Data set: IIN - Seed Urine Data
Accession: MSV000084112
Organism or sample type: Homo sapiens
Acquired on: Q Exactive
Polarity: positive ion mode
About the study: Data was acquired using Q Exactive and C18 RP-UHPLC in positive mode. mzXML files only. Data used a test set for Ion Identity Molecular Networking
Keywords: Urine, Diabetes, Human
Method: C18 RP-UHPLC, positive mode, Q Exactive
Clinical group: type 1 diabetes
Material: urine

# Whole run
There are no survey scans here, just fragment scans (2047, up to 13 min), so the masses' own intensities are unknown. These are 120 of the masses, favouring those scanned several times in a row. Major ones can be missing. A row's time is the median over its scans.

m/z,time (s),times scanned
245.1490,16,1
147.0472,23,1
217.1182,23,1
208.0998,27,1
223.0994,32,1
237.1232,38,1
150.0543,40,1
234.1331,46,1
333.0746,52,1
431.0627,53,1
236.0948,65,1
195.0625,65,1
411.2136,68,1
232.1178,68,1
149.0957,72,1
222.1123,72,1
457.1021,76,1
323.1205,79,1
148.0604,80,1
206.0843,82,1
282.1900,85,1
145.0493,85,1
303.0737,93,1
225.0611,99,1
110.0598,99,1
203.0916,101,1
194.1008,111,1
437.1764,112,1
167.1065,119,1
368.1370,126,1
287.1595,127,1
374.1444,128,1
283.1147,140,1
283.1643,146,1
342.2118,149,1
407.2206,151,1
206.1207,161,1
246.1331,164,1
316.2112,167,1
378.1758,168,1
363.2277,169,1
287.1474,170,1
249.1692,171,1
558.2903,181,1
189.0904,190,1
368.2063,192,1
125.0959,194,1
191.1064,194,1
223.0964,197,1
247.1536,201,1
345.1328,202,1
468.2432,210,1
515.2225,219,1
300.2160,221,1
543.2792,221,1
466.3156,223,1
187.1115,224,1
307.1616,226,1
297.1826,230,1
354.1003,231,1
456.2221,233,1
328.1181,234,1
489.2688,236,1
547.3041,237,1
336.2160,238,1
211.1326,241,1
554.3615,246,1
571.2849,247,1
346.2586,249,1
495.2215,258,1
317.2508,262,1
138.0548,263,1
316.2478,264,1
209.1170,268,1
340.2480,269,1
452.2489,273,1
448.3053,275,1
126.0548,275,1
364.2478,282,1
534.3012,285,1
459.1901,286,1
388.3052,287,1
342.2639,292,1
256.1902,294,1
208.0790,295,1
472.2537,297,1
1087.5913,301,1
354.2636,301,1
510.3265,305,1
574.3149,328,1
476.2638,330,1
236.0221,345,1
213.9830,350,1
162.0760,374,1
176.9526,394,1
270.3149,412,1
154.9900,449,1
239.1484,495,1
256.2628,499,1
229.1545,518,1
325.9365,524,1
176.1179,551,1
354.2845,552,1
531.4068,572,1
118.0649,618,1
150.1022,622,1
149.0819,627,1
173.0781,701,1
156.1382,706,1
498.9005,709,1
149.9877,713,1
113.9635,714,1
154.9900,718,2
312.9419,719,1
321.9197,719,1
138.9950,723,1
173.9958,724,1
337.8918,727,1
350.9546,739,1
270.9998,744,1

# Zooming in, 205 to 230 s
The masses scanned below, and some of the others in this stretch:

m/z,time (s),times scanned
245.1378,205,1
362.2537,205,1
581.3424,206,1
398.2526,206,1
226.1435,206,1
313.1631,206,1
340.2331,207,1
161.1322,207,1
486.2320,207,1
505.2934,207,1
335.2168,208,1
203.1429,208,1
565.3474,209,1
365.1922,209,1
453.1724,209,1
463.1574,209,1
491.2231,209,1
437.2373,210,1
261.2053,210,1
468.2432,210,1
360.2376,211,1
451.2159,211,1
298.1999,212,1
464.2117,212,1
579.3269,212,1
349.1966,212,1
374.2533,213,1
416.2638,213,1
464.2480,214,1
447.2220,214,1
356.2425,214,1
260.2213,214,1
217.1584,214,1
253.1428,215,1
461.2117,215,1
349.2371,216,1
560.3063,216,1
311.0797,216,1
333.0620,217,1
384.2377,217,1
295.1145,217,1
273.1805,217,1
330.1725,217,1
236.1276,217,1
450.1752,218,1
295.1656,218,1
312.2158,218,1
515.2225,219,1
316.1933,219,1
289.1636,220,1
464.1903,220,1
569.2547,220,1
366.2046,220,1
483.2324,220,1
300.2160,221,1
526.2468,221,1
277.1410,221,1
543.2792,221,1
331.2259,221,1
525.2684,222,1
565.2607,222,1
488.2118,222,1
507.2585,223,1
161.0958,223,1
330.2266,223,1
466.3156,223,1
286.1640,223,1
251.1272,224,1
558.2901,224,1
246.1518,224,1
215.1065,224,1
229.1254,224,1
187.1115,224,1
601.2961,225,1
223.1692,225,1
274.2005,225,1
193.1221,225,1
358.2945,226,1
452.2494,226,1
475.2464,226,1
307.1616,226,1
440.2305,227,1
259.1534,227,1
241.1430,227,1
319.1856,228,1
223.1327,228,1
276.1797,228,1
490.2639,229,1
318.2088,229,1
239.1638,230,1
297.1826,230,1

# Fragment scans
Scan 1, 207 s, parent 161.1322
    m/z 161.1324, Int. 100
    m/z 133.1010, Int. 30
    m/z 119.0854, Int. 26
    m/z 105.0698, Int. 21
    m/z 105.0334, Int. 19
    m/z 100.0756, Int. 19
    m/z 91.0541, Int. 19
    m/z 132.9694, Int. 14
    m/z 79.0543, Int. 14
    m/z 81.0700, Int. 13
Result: Tentative composition C12H17+. (p = 0.81).
Peak formulas, by exact mass:
- m/z 79.0543 C6H7+ (C6H10 lost)
- m/z 81.0700 C6H9+ (C6H8 lost)
- m/z 91.0541 C7H7+ (C5H10 lost)
- m/z 105.0698 C8H9+ (C4H8 lost)
- m/z 119.0854 C9H11+ (C3H6 lost)
- m/z 133.1010 C10H13+ (C2H4 lost)
- m/z 161.1324 C12H17+ precursor

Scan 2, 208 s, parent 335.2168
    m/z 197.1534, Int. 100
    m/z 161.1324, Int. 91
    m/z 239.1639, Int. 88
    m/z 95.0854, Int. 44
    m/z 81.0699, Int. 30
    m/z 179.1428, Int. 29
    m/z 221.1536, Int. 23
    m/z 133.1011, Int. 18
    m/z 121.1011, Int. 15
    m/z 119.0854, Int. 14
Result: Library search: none. Formula candidates: C15H31N2O6+ 0.59. The first would be C15H30N2O6 as [M+H]+. Under C15H31N2O6+: assigned ions: 239.1639 C14H23O3+, 221.1536 C14H21O2+, 197.1534 C12H21O2+, 179.1428 C12H19O+, 161.1324 C12H17+, 133.1011 C10H13+, 121.1011 C9H13+, 119.0854 C9H11+, 95.0854 C7H11+, 81.0699 C6H9+.

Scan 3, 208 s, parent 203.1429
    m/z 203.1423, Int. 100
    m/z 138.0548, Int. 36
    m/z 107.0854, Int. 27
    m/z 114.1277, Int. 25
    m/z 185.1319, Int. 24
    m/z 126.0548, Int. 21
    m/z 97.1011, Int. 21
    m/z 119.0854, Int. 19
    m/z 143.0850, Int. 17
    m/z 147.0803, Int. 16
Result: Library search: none. No formula scored well. Neutral losses: H2O to 185.1319, C4H8 to 147.0803. Low-mass fragments fit 143.0850 C11H11+, 119.0854 C9H11+, 107.0854 C8H11+, 97.1011 C7H13+.

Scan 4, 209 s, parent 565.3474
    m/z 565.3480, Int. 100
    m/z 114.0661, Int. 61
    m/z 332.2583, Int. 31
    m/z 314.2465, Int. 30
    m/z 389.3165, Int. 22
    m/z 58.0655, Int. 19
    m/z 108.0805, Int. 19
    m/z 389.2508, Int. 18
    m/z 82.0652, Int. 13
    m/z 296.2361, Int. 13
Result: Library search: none. No formula scored well. Neutral losses: C6H8O6 to 389.3165. Low-mass fragments fit 114.0661 C4H8N3O+, 108.0805 C7H10N+, 82.0652 C5H8N+, 58.0655 C3H8N+.

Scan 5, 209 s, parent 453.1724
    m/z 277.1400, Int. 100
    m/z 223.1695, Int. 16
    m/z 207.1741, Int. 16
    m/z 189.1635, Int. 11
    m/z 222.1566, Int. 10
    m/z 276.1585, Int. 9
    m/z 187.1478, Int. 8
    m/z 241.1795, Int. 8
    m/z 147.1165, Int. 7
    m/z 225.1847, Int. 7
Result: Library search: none. No formula scored well. Neutral losses: C6H8O6 to 277.1400. Low-mass fragments fit 147.1165 C11H15+.

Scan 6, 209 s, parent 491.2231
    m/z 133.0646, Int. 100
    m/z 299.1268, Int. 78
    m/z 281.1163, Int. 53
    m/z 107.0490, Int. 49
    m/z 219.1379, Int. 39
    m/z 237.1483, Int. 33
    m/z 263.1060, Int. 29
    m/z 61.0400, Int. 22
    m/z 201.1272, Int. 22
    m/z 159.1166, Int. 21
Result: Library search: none. Formula candidates: C21H35N2O11+ 0.71. Under C21H35N2O11+: assigned product ions: 299.1268 C18H19O4+, 281.1163 C18H17O3+, 263.1060 C18H15O2+, 237.1483 C14H21O3+, 219.1379 C14H19O2+, 201.1272 C14H17O+, 159.1166 C12H15+, 133.0646 C9H9O+, 107.0490 C7H7O+.

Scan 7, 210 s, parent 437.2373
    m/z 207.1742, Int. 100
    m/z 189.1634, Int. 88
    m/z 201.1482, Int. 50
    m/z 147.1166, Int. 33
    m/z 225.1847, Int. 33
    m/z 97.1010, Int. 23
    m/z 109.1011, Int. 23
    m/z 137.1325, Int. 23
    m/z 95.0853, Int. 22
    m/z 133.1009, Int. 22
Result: Likely formula C20H36O10 ([M+H]+, ion C20H37O10+). (p = 0.92). Likely class: Fatty Acyls.
Peak formulas, by exact mass:
- m/z 95.0853 C7H11+
- m/z 97.1010 C7H13+
- m/z 109.1011 C8H13+
- m/z 133.1009 C10H13+
- m/z 137.1325 C10H17+
- m/z 147.1166 C11H15+
- m/z 189.1634 C14H21+
- m/z 201.1482 C11H21O3+
- m/z 207.1742 C14H23O+
- m/z 225.1847 C14H25O2+

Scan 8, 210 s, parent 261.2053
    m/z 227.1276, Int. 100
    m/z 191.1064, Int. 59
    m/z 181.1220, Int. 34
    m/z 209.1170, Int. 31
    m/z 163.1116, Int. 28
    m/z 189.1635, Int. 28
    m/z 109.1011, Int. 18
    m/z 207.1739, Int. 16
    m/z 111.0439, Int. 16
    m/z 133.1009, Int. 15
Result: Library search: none. No formula scored well. Neutral losses: 3 H2O to 207.1739.

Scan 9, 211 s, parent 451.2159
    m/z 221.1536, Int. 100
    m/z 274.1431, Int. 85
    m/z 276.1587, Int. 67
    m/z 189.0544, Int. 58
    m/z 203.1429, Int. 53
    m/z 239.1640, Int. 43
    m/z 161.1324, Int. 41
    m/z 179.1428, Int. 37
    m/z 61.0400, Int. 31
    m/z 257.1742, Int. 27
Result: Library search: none. No formula scored well. Low-mass fragments fit 161.1324 C12H17+.

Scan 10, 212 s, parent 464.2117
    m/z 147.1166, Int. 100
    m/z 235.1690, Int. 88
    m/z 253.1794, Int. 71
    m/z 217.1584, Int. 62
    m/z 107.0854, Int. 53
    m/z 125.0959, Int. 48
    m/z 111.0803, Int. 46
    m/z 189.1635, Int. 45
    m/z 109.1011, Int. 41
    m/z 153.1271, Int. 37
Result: Tentative composition C20H34NO11+. (p = 0.59).
Peak formulas, by exact mass:
- m/z 107.0854 C8H11+
- m/z 109.1011 C8H13+
- m/z 111.0803 C7H11O+
- m/z 125.0959 C8H13O+
- m/z 147.1166 C11H15+
- m/z 153.1271 C10H17O+
- m/z 189.1635 C14H21+
- m/z 217.1584 C15H21O+
- m/z 235.1690 C15H23O2+
- m/z 253.1794 C15H25O3+

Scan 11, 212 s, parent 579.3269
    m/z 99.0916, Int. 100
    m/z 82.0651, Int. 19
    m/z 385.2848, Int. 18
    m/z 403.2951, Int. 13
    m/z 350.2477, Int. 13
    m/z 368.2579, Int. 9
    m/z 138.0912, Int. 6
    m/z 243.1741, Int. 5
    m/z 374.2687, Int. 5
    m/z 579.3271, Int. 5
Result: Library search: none. Formula candidates: C30H47N2O9+ 0.77. Under C30H47N2O9+: fragment formulas: 403.2951 C24H39N2O3+, 385.2848 C24H37N2O2+, 374.2687 C23H36NO3+, 368.2579 C24H34NO2+, 350.2477 C24H32NO+, 243.1741 C17H23O+, 138.0912 C8H12NO+, 99.0916 C5H11N2+, 82.0651 C5H8N+. Neutral losses: C6H8O6 to 403.2951.

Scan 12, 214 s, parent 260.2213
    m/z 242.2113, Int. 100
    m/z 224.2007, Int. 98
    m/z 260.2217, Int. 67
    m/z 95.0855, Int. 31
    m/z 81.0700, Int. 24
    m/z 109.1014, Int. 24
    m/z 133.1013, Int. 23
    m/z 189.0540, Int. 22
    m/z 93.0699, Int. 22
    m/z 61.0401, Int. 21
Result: Tentative composition C14H30NO3+. (p = 0.84).
Peak formulas, by exact mass:
- m/z 81.0700 C6H9+
- m/z 93.0699 C7H9+
- m/z 95.0855 C7H11+
- m/z 109.1014 C8H13+
- m/z 133.1013 C10H13+
- m/z 224.2007 C14H26NO+ (2 H2O lost)
- m/z 242.2113 C14H28NO2+ (H2O lost)
- m/z 260.2217 C14H30NO3+ precursor

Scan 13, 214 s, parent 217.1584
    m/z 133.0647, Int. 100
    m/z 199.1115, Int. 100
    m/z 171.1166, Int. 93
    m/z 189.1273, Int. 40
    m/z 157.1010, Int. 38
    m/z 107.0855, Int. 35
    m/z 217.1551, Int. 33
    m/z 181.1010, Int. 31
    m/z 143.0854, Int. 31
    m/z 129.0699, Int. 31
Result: The ion is C15H21O+. (p = 1.00).
Peak formulas, by exact mass:
- m/z 107.0855 C8H11+ (C7H10O lost)
- m/z 129.0699 C10H9+ (C5H12O lost)
- m/z 133.0647 C9H9O+ (C6H12 lost)
- m/z 143.0854 C11H11+ (C4H10O lost)
- m/z 157.1010 C12H13+ (C3H8O lost)
- m/z 171.1166 C13H15+ (C2H6O lost)
- m/z 189.1273 C13H17O+ (C2H4 lost)

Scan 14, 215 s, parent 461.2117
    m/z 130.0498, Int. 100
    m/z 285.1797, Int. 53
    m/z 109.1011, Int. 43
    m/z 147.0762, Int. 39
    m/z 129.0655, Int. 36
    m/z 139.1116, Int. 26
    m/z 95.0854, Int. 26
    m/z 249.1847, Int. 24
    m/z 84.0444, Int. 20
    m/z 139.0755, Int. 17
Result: Tentative composition C20H33N2O10+. (p = 0.59). Likely class: Carboxylic acids and derivatives.
Peak formulas, by exact mass:
- m/z 84.0444 C4H6NO+
- m/z 95.0854 C7H11+
- m/z 109.1011 C8H13+
- m/z 129.0655 C5H9N2O2+
- m/z 130.0498 C5H8NO3+
- m/z 139.0755 C8H11O2+
- m/z 139.1116 C9H15O+
- m/z 147.0762 C5H11N2O3+
- m/z 249.1847 C16H25O2+
- m/z 285.1797 C14H25N2O4+ (C6H8O6 lost)
Ranked candidates for C20H32N2O10 [M+H]+:
- 8% O=C(O)CCC(NC(=O)CCCCCCCCC(=O)NC(CCC(=O)O)C(=O)O)C(=O)O
- 3% NC(=O)CCC(NC(=O)CCCCC=C1CC1OC1OC(CO)C(O)C(O)C1O)C(=O)O (in silico)
- 89% something else

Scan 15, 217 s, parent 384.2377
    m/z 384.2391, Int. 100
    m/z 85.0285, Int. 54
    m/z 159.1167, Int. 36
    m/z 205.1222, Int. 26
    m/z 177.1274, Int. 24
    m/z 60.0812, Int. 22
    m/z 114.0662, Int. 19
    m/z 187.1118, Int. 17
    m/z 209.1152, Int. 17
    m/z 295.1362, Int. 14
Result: Level 3: CAR 13:3;O2 | C20H33NO6 | [M+H]+.
Peak formulas, by exact mass:
- m/z 60.0812 C3H10N+
- m/z 85.0285 C4H5O2+
- m/z 159.1167 C12H15+
- m/z 177.1274 C12H17O+
- m/z 187.1118 C13H15O+
- m/z 205.1222 C13H17O2+ (C7H17NO4 lost)
- m/z 384.2391 C20H34NO6+ precursor

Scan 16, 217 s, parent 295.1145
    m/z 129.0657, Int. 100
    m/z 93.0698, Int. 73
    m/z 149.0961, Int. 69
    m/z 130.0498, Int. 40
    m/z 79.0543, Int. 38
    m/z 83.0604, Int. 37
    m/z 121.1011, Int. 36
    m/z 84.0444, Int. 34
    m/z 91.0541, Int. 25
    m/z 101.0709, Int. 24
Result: Tentative composition C13H20NaO6+. This ion alone may not settle the call.

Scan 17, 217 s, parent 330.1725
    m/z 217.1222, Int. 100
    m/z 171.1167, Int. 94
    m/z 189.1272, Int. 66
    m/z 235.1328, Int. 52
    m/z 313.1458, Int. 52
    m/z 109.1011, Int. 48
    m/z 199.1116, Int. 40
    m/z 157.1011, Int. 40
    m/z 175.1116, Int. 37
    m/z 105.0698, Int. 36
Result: Tentative composition C16H28NO4S+. (p = 0.78).
Peak formulas, by exact mass:
- m/z 105.0698 C8H9+
- m/z 109.1011 C8H13+
- m/z 157.1011 C12H13+
- m/z 171.1167 C13H15+
- m/z 175.1116 C12H15O+
- m/z 189.1272 C13H17O+
- m/z 199.1116 C14H15O+
- m/z 217.1222 C14H17O2+
- m/z 235.1328 C14H19O3+
- m/z 313.1458 C16H25O4S+ (NH3 lost)

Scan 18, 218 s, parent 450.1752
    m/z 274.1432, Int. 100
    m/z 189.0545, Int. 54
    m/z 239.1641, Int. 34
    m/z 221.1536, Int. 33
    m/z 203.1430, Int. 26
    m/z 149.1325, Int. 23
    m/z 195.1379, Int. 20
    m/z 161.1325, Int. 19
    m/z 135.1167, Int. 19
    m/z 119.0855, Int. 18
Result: Likely formula C22H27NO9 ([M+H]+, ion C22H28NO9+). (p = 0.94).
Peak formulas, by exact mass:
- m/z 119.0855 C9H11+
- m/z 135.1167 C10H15+
- m/z 149.1325 C11H17+
- m/z 161.1325 C12H17+
- m/z 189.0545 C11H9O3+
- m/z 195.1379 C12H19O2+
- m/z 203.1430 C14H19O+
- m/z 221.1536 C14H21O2+
- m/z 239.1641 C14H23O3+
- m/z 274.1432 C16H20NO3+ (C6H8O6 lost)
Ranked candidates for C22H27NO9 [M+H]+:
- 19% O=C(O)C1OC(Oc2cc(C=CC=CC(=O)N3CCCCC3)ccc2O)C(O)C(O)C1O
- 7% O=C(O)C1OC(Oc2ccc(C=CC=CC(=O)N3CCCCC3)cc2O)C(O)C(O)C1O (in silico)
- 74% something else

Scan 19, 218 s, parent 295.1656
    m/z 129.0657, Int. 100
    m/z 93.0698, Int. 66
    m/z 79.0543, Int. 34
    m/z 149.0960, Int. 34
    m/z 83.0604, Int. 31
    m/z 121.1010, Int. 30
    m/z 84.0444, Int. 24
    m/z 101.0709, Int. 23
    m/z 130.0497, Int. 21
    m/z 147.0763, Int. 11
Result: Likely formula C15H22N2O4 ([M+H]+, ion C15H23N2O4+). (p = 0.87). Likely class: Carboxylic acids and derivatives.
Peak formulas, by exact mass:
- m/z 79.0543 C6H7+
- m/z 83.0604 C4H7N2+
- m/z 84.0444 C4H6NO+
- m/z 93.0698 C7H9+
- m/z 101.0709 C4H9N2O+ (C11H14O3 lost)
- m/z 121.1010 C9H13+ (C6H10N2O4 lost)
- m/z 129.0657 C5H9N2O2+ (C10H14O2 lost)
- m/z 130.0497 C5H8NO3+ (C10H15NO lost)
- m/z 147.0763 C5H11N2O3+ (C10H12O lost)
- m/z 149.0960 C10H13O+ (C5H10N2O3 lost)

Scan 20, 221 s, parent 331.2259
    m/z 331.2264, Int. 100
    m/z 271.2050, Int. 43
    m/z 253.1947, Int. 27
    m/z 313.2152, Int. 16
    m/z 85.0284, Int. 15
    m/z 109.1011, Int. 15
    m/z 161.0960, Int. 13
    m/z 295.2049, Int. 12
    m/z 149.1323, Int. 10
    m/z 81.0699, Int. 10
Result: The ion is C21H31O3+. May be an in-source fragment. (p = 1.00).
Peak formulas, by exact mass:
- m/z 81.0699 C6H9+
- m/z 85.0284 C4H5O2+
- m/z 109.1011 C8H13+
- m/z 149.1323 C11H17+ (C10H14O3 lost)
- m/z 161.0960 C11H13O+ (C10H18O2 lost)
- m/z 253.1947 C19H25+ (C2H6O3 lost)
- m/z 271.2050 C19H27O+ (C2H4O2 lost)
- m/z 295.2049 C21H27O+ (2 H2O lost)
- m/z 313.2152 C21H29O2+ (H2O lost)
- m/z 331.2264 C21H31O3+ precursor

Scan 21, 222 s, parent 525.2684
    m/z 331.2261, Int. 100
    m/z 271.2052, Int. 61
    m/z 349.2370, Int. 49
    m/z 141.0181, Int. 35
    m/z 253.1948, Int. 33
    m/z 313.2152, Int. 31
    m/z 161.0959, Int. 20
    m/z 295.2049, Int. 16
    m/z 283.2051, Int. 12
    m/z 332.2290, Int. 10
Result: The ion is C27H41O10+. (p = 0.94). Likely class: Steroids and steroid derivatives.
Peak formulas, by exact mass:
- m/z 141.0181 C6H5O4+
- m/z 161.0959 C11H13O+
- m/z 253.1948 C19H25+
- m/z 271.2052 C19H27O+
- m/z 283.2051 C20H27O+
- m/z 295.2049 C21H27O+
- m/z 313.2152 C21H29O2+
- m/z 331.2261 C21H31O3+ (C6H10O7 lost)
- m/z 349.2370 C21H33O4+ (C6H8O6 lost)

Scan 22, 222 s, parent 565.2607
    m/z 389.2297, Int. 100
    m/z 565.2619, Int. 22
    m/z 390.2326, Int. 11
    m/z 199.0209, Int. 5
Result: Likely formula C27H42O11 ([M+Na]+, ion C27H42NaO11+). (p = 0.99). Likely class: Steroids and steroid derivatives.
Peak formulas, by exact mass:
- m/z 199.0209 C6H8NaO6+
- m/z 389.2297 C21H34NaO5+ (C6H8O6 lost)
- m/z 565.2619 C27H42NaO11+ precursor
Ranked candidates for C27H42O11 [M+Na]+:
- 21% Cortolone-3-glucuronide, CC12CC(OC3OC(C(=O)O)C(O)C(O)C3O)CCC1CCC1C2C(=O)CC2(C)C1CCC2(O)C(O)CO
- 11% CC12CCC(O)CC1CCC1C2C(O)CC2(C)C1CCC2(O)C(=O)COC1OC(C(=O)O)C(O)C(O)C1O
- 8% CC12CCC(OC3OC(C(=O)O)C(O)C(O)C3O)CC1CCC1C2C(O)CC2(C)C1CCC2(O)C(=O)CO
- 5% CC12CC(=O)C(OC3OC(C(=O)O)C(O)C(O)C3O)CC1CCC1C2C(O)CC2(C)C1CCC2(O)CCO
- 55% something else

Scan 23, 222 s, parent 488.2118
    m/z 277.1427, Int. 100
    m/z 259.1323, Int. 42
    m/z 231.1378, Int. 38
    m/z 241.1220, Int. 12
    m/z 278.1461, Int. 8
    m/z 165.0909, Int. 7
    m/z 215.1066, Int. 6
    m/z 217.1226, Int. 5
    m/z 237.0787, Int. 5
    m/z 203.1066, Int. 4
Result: Likely formula C22H30O11 ([M+NH4]+, ion C22H34NO11+). (p = 0.99).
Peak formulas, by exact mass:
- m/z 165.0909 C10H13O2+
- m/z 203.1066 C13H15O2+
- m/z 215.1066 C14H15O2+
- m/z 217.1226 C14H17O2+
- m/z 231.1378 C15H19O2+
- m/z 241.1220 C16H17O2+
- m/z 259.1323 C16H19O3+
- m/z 277.1427 C16H21O4+

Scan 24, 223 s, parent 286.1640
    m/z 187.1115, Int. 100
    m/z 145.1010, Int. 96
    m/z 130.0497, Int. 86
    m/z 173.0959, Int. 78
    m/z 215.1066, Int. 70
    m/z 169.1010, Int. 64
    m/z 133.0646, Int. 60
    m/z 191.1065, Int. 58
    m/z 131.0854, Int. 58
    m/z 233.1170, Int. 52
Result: The ion is C14H24NO5+. (p = 0.96).
Peak formulas, by exact mass:
- m/z 131.0854 C10H11+
- m/z 133.0646 C9H9O+
- m/z 145.1010 C11H13+
- m/z 169.1010 C13H13+
- m/z 173.0959 C12H13O+
- m/z 187.1115 C13H15O+
- m/z 191.1065 C12H15O2+
- m/z 215.1066 C14H15O2+
- m/z 233.1170 C14H17O3+ (2 H2O + NH3 lost)

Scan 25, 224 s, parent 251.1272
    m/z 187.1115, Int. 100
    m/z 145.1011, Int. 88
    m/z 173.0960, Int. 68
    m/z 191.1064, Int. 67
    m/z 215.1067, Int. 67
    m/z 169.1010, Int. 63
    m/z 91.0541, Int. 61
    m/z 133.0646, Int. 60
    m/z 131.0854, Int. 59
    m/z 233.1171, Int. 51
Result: The ion is C14H19O4+. (p = 1.00).
Peak formulas, by exact mass:
- m/z 91.0541 C7H7+ (C7H12O4 lost)
- m/z 131.0854 C10H11+ (C4H8O4 lost)
- m/z 133.0646 C9H9O+ (C5H10O3 lost)
- m/z 145.1011 C11H13+ (C3H6O4 lost)
- m/z 169.1010 C13H13+
- m/z 173.0960 C12H13O+ (C2H6O3 lost)
- m/z 187.1115 C13H15O+ (CH2O2 + H2O lost)
- m/z 191.1064 C12H15O2+ (C2H4O2 lost)
- m/z 215.1067 C14H15O2+ (2 H2O lost)
- m/z 233.1171 C14H17O3+ (H2O lost)

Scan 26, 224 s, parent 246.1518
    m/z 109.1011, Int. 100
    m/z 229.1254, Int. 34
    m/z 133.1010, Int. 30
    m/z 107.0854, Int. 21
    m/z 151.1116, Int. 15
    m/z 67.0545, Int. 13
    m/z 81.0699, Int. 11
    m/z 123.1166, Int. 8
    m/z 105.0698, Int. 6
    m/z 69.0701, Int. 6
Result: The ion is C12H24NO2S+. (p = 0.97).
Peak formulas, by exact mass:
- m/z 67.0545 C5H7+ (C7H17NO2S lost)
- m/z 69.0701 C5H9+ (C7H15NO2S lost)
- m/z 81.0699 C6H9+ (C6H15NO2S lost)
- m/z 105.0698 C8H9+
- m/z 107.0854 C8H11+
- m/z 109.1011 C8H13+ (C4H11NO2S lost)
- m/z 123.1166 C9H15+ (C3H9NO2S lost)
- m/z 133.1010 C10H13+
- m/z 151.1116 C10H15O+
- m/z 229.1254 C12H21O2S+ (NH3 lost)

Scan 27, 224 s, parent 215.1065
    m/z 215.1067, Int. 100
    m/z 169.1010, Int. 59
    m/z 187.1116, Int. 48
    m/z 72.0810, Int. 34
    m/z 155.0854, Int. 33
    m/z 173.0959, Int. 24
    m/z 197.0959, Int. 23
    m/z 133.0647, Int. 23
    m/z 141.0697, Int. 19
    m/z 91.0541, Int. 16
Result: The ion is C14H15O2+. (p = 1.00).
Peak formulas, by exact mass:
- m/z 91.0541 C7H7+ (C7H8O2 lost)
- m/z 133.0647 C9H9O+ (C5H6O lost)
- m/z 141.0697 C11H9+ (C3H6O2 lost)
- m/z 155.0854 C12H11+ (C2H4O2 lost)
- m/z 169.1010 C13H13+ (CH2O2 lost)
- m/z 173.0959 C12H13O+ (C2H2O lost)
- m/z 187.1116 C13H15O+ (CO lost)
- m/z 197.0959 C14H13O+ (H2O lost)
- m/z 215.1067 C14H15O2+ precursor

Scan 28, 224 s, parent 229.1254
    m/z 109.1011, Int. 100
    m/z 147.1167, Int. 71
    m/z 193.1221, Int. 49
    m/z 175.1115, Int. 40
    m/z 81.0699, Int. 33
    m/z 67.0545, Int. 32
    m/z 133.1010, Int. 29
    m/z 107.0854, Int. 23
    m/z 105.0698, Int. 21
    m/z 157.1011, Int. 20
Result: The ion is C12H21O2S+. (p = 0.97).
Peak formulas, by exact mass:
- m/z 67.0545 C5H7+ (C7H14O2S lost)
- m/z 81.0699 C6H9+ (C6H12O2S lost)
- m/z 105.0698 C8H9+
- m/z 107.0854 C8H11+ (C4H10O2S lost)
- m/z 109.1011 C8H13+ (C4H8O2S lost)
- m/z 133.1010 C10H13+
- m/z 147.1167 C11H15+
- m/z 157.1011 C12H13+
- m/z 175.1115 C12H15O+
- m/z 193.1221 C12H17O2+

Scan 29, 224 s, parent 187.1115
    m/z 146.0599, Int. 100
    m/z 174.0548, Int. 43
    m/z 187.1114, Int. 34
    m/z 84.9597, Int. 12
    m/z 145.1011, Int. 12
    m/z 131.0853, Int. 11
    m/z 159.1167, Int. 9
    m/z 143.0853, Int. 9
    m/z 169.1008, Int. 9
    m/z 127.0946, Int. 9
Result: The ion is C13H15O+. This ion alone may not settle the call. Some main peaks are unassigned, so the spectrum may be mixed.

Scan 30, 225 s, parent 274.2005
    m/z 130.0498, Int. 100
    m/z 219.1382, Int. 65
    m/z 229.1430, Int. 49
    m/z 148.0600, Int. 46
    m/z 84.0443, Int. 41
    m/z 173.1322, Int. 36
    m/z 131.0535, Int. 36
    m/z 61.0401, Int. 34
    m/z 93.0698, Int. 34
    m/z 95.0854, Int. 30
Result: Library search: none. No formula scored well. Neutral losses: C2H7N to 229.1430. Low-mass fragments fit 130.0498 C5H8NO3+, 95.0854 C7H11+, 84.0443 C4H6NO+.

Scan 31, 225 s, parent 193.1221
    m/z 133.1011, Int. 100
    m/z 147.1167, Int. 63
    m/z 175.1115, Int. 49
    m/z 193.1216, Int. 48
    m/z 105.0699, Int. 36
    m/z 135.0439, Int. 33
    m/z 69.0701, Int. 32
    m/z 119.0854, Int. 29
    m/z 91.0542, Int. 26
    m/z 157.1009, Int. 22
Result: [M+H-H2O]+ of C12H18O3; probably Jasmonic acid, CCC=CCC1C(=O)CCC1CC(=O)O or a near isomer. (p = 0.78).
Peak formulas, by exact mass:
- m/z 69.0701 C5H9+ (C7H8O2 lost)
- m/z 91.0542 C7H7+ (C5H10O2 lost)
- m/z 105.0699 C8H9+ (C4H8O2 lost)
- m/z 119.0854 C9H11+ (C3H6O2 lost)
- m/z 133.1011 C10H13+ (C2H4O2 lost)
- m/z 135.0439 C8H7O2+ (C4H10 lost)
- m/z 147.1167 C11H15+ (CH2O2 lost)
- m/z 157.1009 C12H13+ (2 H2O lost)
- m/z 175.1115 C12H15O+ (H2O lost)
- m/z 193.1216 C12H17O2+ precursor
Ranked candidates for C12H18O3 [M+H-H2O]+:
- 44% Jasmonic acid, CCC=CCC1C(=O)CCC1CC(=O)O
- 56% something else

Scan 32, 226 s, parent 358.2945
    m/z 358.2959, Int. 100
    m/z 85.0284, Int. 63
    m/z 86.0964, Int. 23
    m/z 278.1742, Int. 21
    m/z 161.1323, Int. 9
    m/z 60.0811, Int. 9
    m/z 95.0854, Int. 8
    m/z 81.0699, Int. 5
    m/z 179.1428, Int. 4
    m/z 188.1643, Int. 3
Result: The ion is C20H40NO4+. (p = 0.97). Likely class: Fatty Acyls.
Peak formulas, by exact mass:
- m/z 60.0811 C3H10N+
- m/z 81.0699 C6H9+
- m/z 85.0284 C4H5O2+
- m/z 86.0964 C5H12N+
- m/z 95.0854 C7H11+
- m/z 161.1323 C12H17+
- m/z 179.1428 C12H19O+
- m/z 188.1643 C10H22NO2+ (C10H18O2 lost)
- m/z 358.2959 C20H40NO4+ precursor

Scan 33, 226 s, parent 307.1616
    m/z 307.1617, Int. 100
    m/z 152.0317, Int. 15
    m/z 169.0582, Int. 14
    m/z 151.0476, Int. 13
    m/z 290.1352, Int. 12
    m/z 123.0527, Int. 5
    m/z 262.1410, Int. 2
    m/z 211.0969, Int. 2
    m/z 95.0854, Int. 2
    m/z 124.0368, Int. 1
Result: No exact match. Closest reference: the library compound, CCCC(=O)NC(CCC(N)=O)C(=O)O ([M+Na]+ 239.1002), shifted by +68.0626 (+C5H8). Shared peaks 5, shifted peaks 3. Formula C14H24N2O4, [M+Na]+.
Peak formulas, by exact mass:
- m/z 123.0527 C4H8N2NaO+ (C10H16O3 lost)
- m/z 124.0368 C4H7NNaO2+ (C10H17NO2 lost)
- m/z 151.0476 C5H8N2NaO2+ (C9H16O2 lost)
- m/z 152.0317 C5H7NNaO3+ (C9H17NO lost)
- m/z 169.0582 C5H10N2NaO3+ (C9H14O lost)
- m/z 262.1410 C13H21NNaO3+ (CH3NO lost)
- m/z 290.1352 C14H21NNaO4+ (NH3 lost)
- m/z 307.1617 C14H24N2NaO4+ precursor

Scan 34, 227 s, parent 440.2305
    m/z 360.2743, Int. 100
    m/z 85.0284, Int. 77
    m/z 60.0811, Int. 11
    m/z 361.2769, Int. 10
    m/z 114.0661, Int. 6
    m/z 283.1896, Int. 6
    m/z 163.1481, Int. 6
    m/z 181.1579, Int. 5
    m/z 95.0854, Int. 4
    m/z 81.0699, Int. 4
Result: Likely formula C19H37NO8S ([M+H]+, ion C19H38NO8S+). (p = 0.88). Likely class: Fatty Acyls.
Peak formulas, by exact mass:
- m/z 60.0811 C3H10N+
- m/z 81.0699 C6H9+
- m/z 85.0284 C4H5O2+
- m/z 95.0854 C7H11+
- m/z 163.1481 C12H19+
- m/z 181.1579 C12H21O+
- m/z 283.1896 C16H27O4+
- m/z 360.2743 C19H38NO5+ (SO3 lost)
Ranked candidates for C19H37NO8S [M+H]+:
- 12% C[N+](C)(C)CC(CC(=O)[O-])OC(=O)CCCCCCCCCCCOS(=O)(=O)O (in silico)
- 5% CC(CCCCCCCCCC(=O)OC(CC(=O)[O-])C[N+](C)(C)C)OS(=O)(=O)O (in silico)
- 3% CCCC(CCCCCCCC(=O)OC(CC(=O)[O-])C[N+](C)(C)C)OS(=O)(=O)O (in silico)
- 80% something else

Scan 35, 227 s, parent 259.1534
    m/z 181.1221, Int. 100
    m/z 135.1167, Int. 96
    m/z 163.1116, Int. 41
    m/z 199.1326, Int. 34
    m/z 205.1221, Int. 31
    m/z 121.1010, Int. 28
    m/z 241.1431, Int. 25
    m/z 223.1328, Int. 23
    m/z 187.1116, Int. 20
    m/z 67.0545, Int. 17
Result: Likely formula C13H22O5 ([M+H]+, ion C13H23O5+). (p = 0.97).
Peak formulas, by exact mass:
- m/z 67.0545 C5H7+ (C8H16O5 lost)
- m/z 121.1010 C9H13+ (C4H10O5 lost)
- m/z 135.1167 C10H15+ (C3H8O5 lost)
- m/z 163.1116 C11H15O+
- m/z 181.1221 C11H17O2+ (C2H6O3 lost)
- m/z 187.1116 C13H15O+
- m/z 199.1326 C11H19O3+ (C2H4O2 lost)
- m/z 205.1221 C13H17O2+ (3 H2O lost)
- m/z 223.1328 C13H19O3+ (2 H2O lost)
- m/z 241.1431 C13H21O4+ (H2O lost)
Ranked candidates for C13H22O5 [M+H]+:
- 38% 7-[(2R,5R)-5-(carboxymethyl)oxolan-2-yl]heptanoic acid, O=C(O)CCCCCCC1CCC(CC(=O)O)O1
- 62% something else

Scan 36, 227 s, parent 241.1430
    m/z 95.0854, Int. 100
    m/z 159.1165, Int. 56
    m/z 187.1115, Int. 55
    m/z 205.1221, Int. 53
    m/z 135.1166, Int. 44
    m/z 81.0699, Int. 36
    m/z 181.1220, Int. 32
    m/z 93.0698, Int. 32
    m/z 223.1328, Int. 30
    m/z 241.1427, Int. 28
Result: Elutes with scan 35, and together they fit one molecule, C13H22O5, as [M+H]+ there and [M+H-H2O]+ here. The ion is then C13H21O4+.
Peak formulas, by exact mass:
- m/z 81.0699 C6H9+ (C7H12O4 lost)
- m/z 93.0698 C7H9+ (C6H12O4 lost)
- m/z 95.0854 C7H11+ (C6H10O4 lost)
- m/z 135.1166 C10H15+ (C3H6O4 lost)
- m/z 159.1165 C12H15+
- m/z 181.1220 C11H17O2+ (C2H4O2 lost)
- m/z 187.1115 C13H15O+ (3 H2O lost)
- m/z 205.1221 C13H17O2+ (2 H2O lost)
- m/z 223.1328 C13H19O3+ (H2O lost)
- m/z 241.1427 C13H21O4+ precursor

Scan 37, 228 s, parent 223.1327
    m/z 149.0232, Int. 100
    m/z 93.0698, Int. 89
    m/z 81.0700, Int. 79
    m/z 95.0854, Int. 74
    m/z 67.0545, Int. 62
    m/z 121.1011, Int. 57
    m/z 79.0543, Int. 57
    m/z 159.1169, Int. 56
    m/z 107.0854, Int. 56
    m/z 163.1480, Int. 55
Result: Appears at about the same time as scan 35, and together they fit one molecule, C13H22O5, as [M+H]+ there and [M+H-2H2O]+ here. The ion is then C13H19O3+.
Peak formulas, by exact mass:
- m/z 67.0545 C5H7+ (C8H12O3 lost)
- m/z 79.0543 C6H7+ (C7H12O3 lost)
- m/z 81.0700 C6H9+ (C7H10O3 lost)
- m/z 93.0698 C7H9+ (C6H10O3 lost)
- m/z 95.0854 C7H11+ (C6H8O3 lost)
- m/z 107.0854 C8H11+ (C5H8O3 lost)
- m/z 121.1011 C9H13+ (C4H6O3 lost)
- m/z 159.1169 C12H15+ (CH2O2 + H2O lost)

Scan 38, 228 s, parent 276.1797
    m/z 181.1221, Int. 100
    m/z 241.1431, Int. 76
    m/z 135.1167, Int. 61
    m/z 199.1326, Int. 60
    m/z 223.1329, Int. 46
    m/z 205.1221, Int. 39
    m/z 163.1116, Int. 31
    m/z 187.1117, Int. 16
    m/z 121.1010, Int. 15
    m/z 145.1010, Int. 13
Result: Elutes with scan 35, and together they fit one molecule, C13H22O5, as [M+H]+ there and [M+NH4]+ here. So this ion is probably C13H26NO5+.
Peak formulas, by exact mass:
- m/z 121.1010 C9H13+
- m/z 135.1167 C10H15+
- m/z 145.1010 C11H13+
- m/z 163.1116 C11H15O+
- m/z 181.1221 C11H17O2+
- m/z 187.1117 C13H15O+
- m/z 199.1326 C11H19O3+ (C2H7NO2 lost)
- m/z 205.1221 C13H17O2+
- m/z 223.1329 C13H19O3+ (2 H2O + NH3 lost)
- m/z 241.1431 C13H21O4+ (H2O + NH3 lost)

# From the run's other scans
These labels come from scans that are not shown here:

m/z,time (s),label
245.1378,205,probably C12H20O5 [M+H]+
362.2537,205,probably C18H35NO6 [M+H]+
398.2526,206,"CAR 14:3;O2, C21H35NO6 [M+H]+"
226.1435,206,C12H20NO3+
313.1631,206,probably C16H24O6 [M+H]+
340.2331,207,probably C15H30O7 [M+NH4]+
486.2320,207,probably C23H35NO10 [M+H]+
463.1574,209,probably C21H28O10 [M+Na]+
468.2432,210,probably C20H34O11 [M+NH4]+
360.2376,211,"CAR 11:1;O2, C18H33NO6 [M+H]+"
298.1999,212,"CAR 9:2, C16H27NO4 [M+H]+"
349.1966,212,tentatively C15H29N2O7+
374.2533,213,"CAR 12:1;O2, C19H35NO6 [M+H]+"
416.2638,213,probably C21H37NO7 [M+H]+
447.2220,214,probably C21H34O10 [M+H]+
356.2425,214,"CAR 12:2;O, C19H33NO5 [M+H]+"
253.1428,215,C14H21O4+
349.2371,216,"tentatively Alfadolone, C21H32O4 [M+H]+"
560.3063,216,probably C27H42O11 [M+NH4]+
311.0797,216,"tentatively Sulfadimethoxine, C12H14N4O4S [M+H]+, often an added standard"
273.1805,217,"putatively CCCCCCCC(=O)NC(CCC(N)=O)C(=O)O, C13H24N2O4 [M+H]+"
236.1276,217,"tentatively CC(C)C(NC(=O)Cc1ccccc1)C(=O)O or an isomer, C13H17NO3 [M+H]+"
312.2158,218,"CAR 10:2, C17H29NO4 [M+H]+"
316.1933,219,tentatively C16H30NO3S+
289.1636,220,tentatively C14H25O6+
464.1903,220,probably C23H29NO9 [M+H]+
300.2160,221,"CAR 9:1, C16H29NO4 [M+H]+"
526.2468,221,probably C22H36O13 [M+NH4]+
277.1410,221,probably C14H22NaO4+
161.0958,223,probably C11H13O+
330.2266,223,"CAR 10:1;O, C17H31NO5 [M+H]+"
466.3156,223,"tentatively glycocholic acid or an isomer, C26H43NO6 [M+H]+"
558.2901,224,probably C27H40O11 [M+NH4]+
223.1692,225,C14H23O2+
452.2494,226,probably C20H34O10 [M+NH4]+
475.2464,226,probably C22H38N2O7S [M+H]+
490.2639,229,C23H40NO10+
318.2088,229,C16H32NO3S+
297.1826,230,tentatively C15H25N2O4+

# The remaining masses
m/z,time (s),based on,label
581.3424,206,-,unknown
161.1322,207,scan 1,tentatively C12H17+
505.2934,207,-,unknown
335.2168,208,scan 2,unknown
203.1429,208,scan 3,unknown
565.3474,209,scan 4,unknown
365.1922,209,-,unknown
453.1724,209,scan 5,unknown
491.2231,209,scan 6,unknown
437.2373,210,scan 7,probably C20H36O10 [M+H]+
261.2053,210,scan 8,unknown
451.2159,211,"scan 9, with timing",probably [M+H]+ of the molecule that gives 468.2432 (C20H34O11)
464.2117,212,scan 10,tentatively C20H34NO11+
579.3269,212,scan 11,unknown
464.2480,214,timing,probably [M+NH4]+ of the molecule that gives 447.2220 (C21H34O10)
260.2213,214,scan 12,tentatively C14H30NO3+
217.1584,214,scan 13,C15H21O+
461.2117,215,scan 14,tentatively C20H33N2O10+
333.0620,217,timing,"probably [M+Na]+ of the molecule that gives 311.0797 (tentatively Sulfadimethoxine), often an added standard"
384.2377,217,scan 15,"CAR 13:3;O2, C20H33NO6 [M+H]+"
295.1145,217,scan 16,tentatively C13H20NaO6+
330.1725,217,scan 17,tentatively C16H28NO4S+
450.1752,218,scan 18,probably C22H27NO9 [M+H]+
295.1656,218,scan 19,probably C15H22N2O4 [M+H]+
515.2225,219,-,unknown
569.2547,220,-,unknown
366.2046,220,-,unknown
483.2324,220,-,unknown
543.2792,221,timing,probably [M+H]+ of the molecule that gives 565.2607 (C27H42O11)
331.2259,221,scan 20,C21H31O3+
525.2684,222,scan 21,C27H41O10+
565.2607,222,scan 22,probably C27H42O11 [M+Na]+
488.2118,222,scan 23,probably C22H30O11 [M+NH4]+
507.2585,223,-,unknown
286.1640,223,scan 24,C14H24NO5+
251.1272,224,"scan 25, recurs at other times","C14H19O4+ (perhaps background, or a peak's tail)"
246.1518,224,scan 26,C12H24NO2S+
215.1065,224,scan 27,C14H15O2+
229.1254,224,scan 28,C12H21O2S+
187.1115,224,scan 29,probably C13H15O+ (the spectrum may be mixed)
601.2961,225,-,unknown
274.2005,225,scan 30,unknown
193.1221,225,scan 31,"likely Jasmonic acid or an isomer, C12H18O3 [M+H-H2O]+"
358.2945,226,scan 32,C20H40NO4+
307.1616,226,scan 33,probably C14H24N2O4 [M+Na]+
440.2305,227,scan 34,probably C19H37NO8S [M+H]+
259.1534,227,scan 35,probably C13H22O5 [M+H]+
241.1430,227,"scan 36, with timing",probably [M+H-H2O]+ of the molecule that gives 259.1534 (C13H22O5)
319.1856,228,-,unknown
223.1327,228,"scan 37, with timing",probably [M+H-2H2O]+ of the molecule that gives 259.1534 (C13H22O5)
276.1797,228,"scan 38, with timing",probably [M+NH4]+ of the molecule that gives 259.1534 (C13H22O5)
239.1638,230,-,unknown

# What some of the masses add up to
- At 210 s, 2 masses probably come from one molecule, C20H34O11: 468.2432 [M+NH4]+ and 451.2159 [M+H]+.
- At 214 s, 2 masses probably come from one molecule, C21H34O10: 447.2220 [M+H]+ and 464.2480 [M+NH4]+.
- At 216 s, 2 masses probably come from one molecule, tentatively Sulfadimethoxine (C12H14N4O4S), often an added standard: 311.0797 [M+H]+ and 333.0620 [M+Na]+.
- At 222 s, 2 masses probably come from one molecule, C27H42O11: 565.2607 [M+Na]+ and 543.2792 [M+H]+.
- At 227 s, 4 masses probably come from one molecule, C13H22O5: 259.1534 [M+H]+, 276.1797 [M+NH4]+, 241.1430 [M+H-H2O]+ and 223.1327 [M+H-2H2O]+.